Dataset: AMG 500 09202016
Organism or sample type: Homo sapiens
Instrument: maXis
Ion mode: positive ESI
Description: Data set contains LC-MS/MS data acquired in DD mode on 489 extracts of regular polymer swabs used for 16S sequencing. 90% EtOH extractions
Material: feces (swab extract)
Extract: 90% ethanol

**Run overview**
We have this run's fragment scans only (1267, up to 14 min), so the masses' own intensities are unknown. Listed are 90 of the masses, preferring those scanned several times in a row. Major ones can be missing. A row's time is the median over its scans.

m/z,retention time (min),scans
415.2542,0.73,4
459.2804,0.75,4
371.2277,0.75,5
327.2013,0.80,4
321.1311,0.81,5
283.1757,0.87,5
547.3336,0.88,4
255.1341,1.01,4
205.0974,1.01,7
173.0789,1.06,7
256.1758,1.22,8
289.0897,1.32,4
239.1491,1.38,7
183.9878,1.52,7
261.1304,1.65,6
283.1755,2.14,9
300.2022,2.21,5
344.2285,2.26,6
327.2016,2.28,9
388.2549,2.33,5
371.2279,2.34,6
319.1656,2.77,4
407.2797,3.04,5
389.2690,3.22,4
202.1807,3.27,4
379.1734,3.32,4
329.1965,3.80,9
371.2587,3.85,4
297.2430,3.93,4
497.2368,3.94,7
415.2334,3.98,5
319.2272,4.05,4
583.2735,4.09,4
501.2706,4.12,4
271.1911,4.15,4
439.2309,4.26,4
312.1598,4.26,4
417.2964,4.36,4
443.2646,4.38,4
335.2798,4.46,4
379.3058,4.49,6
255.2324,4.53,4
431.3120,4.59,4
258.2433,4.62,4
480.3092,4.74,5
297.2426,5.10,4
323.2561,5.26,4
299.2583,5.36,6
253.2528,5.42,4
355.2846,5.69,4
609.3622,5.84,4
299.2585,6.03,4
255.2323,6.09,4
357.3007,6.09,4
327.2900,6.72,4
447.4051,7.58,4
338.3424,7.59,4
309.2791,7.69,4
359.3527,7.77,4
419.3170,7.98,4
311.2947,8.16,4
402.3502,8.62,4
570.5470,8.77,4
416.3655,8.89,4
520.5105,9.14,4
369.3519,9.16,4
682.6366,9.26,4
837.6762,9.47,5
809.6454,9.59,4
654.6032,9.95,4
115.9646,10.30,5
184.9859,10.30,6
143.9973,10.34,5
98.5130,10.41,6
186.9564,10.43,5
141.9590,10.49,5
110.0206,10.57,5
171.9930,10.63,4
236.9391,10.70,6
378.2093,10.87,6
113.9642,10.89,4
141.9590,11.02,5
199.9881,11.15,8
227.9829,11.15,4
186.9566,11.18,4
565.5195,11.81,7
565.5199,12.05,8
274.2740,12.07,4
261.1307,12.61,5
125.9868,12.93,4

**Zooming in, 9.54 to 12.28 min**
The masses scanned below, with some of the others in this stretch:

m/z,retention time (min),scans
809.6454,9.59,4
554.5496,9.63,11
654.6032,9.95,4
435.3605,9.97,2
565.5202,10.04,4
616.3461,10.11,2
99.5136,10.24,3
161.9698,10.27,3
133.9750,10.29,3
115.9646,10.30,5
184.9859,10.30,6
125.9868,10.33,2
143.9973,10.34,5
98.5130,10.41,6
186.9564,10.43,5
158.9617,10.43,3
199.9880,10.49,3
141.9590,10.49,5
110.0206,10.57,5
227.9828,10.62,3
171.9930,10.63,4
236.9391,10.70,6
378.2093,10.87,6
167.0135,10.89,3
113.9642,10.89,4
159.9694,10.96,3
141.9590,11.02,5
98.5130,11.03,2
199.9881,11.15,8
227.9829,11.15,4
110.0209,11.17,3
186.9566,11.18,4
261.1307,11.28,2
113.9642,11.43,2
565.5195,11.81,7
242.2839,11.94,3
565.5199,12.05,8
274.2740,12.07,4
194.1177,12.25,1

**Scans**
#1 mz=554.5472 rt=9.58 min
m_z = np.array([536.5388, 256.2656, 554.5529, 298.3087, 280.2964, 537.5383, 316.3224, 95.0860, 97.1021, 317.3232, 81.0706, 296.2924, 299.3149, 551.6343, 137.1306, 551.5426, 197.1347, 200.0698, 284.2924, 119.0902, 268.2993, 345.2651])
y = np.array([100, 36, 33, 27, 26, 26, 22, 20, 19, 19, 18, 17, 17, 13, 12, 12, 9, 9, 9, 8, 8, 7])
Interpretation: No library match. No confident formula. Precursor loses H2O to 536.5388. Small ions: 97.1021 C7H13+, 95.0860 C7H11+, 81.0706 C6H9+.

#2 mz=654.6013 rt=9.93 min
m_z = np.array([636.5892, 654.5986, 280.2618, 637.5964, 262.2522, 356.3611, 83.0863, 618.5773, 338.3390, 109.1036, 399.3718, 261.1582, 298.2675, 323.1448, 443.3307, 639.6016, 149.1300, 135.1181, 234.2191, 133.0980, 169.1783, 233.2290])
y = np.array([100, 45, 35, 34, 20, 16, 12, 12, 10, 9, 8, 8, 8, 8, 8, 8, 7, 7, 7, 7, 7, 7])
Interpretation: The ion is C40H80NO5+. This scan alone may not settle the call.

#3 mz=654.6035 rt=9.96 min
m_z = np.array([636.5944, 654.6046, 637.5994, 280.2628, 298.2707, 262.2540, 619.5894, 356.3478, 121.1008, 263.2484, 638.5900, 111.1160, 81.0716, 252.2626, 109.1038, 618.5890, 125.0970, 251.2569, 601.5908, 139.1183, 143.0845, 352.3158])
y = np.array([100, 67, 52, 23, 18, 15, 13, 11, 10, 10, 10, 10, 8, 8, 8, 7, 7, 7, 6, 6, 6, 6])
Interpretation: Likely formula C40H79NO5 ([M+H]+, ion C40H80NO5+).
Fragment ions: 121.1008 = C9H13+ | 125.0970 = C8H13O+ | 262.2540 = C18H32N+ | 280.2628 = C18H34NO+ | 636.5944 = C40H78NO4+ | 654.6046 = C40H80NO5+ precursor

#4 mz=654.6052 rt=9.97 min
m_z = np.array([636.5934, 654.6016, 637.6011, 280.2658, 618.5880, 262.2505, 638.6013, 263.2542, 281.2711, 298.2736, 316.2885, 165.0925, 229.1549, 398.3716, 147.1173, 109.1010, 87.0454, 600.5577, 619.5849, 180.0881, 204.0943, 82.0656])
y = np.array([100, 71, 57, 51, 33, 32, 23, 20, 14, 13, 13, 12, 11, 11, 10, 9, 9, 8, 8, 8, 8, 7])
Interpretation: Best ion formula, uncertain: C40H80NO5+.

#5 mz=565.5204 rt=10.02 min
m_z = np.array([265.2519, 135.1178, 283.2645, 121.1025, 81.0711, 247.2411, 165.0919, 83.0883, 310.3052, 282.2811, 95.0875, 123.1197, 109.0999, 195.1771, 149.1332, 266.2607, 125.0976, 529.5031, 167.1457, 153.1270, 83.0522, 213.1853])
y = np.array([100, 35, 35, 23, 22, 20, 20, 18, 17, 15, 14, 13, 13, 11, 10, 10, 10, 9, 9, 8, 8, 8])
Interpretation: The ion is C36H69O4+. This scan alone may not settle the call.

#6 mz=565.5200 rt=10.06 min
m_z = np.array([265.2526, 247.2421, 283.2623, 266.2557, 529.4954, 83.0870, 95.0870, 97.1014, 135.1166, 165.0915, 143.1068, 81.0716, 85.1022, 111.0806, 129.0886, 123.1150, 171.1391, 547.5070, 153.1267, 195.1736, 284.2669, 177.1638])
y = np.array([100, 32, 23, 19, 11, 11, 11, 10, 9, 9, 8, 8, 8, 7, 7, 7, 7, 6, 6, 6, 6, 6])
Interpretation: The ion is C36H69O4+. Class: Fatty Acyls. This scan alone may not settle the call.
Fragment ions: 85.1022 = C6H13+ | 97.1014 = C7H13+ | 111.0806 = C7H11O+ | 135.1166 = C10H15+ | 143.1068 = C8H15O2+ | 165.0915 = C10H13O2+ | 171.1391 = C10H19O2+ | 177.1638 = C13H21+ | 247.2421 = C18H31+ | 265.2526 = C18H33O+

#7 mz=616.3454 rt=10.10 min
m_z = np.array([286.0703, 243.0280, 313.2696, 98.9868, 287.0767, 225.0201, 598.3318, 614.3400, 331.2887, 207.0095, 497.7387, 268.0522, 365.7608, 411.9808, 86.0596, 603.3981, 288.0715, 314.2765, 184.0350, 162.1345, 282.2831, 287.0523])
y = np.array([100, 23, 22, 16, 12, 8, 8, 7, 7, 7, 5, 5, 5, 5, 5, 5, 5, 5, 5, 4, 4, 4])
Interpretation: Likely formula C27H54NO12P ([M+H]+, ion C27H55NO12P+).
Fragment ions: 86.0596 = C4H8NO+ | 243.0280 = C6H12O8P+ | 286.0703 = C8H17NO8P+ | 287.0523 = C8H16O9P+ | 287.0767 = C12H15O8+ | 288.0715 = C11H14NO8+

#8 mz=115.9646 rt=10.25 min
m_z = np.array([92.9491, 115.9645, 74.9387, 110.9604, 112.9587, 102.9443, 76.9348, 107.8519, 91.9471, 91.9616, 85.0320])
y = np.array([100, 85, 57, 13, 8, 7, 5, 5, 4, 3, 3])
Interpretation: Likely inorganic or metal-containing ion.

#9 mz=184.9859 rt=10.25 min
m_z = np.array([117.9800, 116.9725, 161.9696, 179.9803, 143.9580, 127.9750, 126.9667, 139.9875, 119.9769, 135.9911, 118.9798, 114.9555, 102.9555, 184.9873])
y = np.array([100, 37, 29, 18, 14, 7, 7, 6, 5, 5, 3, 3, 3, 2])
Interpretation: Likely inorganic or metal-containing ion.

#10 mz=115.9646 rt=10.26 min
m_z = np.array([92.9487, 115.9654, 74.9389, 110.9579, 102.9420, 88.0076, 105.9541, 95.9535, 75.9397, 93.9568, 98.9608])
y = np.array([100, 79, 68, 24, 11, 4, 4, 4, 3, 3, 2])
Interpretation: Likely inorganic or metal-containing ion.

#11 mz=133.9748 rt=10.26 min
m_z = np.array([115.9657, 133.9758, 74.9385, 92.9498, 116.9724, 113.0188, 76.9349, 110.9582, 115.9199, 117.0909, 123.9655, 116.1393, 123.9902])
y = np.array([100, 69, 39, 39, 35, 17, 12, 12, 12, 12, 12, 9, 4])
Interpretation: Likely inorganic or metal-containing ion.

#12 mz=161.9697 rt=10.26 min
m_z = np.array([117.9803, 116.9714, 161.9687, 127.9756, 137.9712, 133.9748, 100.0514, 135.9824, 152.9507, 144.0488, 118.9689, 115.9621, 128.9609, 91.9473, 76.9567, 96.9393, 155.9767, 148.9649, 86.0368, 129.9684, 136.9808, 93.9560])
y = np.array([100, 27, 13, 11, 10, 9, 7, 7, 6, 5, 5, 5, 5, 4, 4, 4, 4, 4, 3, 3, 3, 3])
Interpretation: Likely inorganic or metal-containing ion.

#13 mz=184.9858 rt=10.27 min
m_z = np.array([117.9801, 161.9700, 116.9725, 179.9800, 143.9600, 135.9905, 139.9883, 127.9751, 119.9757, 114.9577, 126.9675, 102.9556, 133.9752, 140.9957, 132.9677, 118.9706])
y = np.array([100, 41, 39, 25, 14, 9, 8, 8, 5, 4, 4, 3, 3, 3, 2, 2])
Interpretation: Likely inorganic or metal-containing ion.

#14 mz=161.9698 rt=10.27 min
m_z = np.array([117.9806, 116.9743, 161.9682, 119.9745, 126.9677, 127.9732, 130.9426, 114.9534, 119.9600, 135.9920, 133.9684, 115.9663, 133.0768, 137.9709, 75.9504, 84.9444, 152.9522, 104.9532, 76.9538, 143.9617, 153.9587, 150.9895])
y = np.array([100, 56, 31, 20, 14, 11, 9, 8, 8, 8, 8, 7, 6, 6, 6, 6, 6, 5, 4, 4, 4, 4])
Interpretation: Likely inorganic or metal-containing ion.

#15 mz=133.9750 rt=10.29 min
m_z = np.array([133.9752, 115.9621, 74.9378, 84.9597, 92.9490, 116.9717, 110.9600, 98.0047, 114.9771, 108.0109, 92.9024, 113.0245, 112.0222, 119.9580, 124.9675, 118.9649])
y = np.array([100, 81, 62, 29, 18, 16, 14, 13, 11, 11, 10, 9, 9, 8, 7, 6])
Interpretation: Likely inorganic or metal-containing ion.

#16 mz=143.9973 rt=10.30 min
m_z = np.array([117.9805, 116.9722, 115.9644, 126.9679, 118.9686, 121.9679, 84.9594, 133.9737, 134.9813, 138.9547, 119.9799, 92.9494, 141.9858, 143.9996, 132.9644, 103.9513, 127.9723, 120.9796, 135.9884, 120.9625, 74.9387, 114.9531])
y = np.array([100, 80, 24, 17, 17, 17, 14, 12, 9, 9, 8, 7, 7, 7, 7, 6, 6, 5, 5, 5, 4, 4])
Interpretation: Likely inorganic or metal-containing ion.

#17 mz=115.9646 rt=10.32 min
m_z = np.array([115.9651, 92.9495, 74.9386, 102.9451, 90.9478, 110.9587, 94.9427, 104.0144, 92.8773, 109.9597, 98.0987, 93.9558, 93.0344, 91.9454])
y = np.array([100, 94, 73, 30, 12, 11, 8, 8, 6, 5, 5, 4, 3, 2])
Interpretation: Likely inorganic or metal-containing ion.

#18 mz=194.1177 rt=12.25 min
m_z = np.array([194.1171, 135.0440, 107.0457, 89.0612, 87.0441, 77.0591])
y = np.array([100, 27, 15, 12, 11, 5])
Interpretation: The ion is C11H16NO2+.
Fragment ions: 77.0591 = C3H9O2+ | 87.0441 = C4H7O2+ | 135.0440 = C8H7O2+ | 194.1171 = C11H16NO2+ precursor

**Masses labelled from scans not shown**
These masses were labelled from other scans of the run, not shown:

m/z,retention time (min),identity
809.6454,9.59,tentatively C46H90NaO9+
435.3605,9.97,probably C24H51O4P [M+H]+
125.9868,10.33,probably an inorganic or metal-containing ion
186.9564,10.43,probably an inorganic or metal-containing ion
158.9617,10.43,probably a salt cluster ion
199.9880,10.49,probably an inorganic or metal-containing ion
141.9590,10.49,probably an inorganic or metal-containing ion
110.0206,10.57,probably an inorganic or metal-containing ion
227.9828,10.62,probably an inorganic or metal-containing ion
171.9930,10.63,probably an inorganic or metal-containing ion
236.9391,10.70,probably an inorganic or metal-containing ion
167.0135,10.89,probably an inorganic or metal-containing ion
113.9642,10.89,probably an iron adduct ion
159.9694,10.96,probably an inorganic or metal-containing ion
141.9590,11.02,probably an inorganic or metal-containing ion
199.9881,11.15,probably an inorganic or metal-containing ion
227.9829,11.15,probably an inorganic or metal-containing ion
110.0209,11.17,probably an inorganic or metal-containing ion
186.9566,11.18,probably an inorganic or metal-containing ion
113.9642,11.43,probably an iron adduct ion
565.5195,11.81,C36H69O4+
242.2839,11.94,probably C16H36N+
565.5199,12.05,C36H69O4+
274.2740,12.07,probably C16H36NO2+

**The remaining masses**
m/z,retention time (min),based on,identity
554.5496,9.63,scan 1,unassigned
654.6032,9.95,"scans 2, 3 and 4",probably C40H79NO5 [M+H]+
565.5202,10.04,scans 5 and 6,probably C36H69O4+
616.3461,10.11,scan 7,probably C27H54NO12P [M+H]+
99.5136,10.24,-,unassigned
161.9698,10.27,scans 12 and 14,probably an inorganic or metal-containing ion
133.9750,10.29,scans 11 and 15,probably an inorganic or metal-containing ion
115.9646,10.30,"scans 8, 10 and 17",probably an inorganic or metal-containing ion
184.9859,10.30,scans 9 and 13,probably an inorganic or metal-containing ion
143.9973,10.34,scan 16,probably an inorganic or metal-containing ion
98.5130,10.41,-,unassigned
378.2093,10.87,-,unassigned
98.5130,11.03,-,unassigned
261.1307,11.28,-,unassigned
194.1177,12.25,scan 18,C11H16NO2+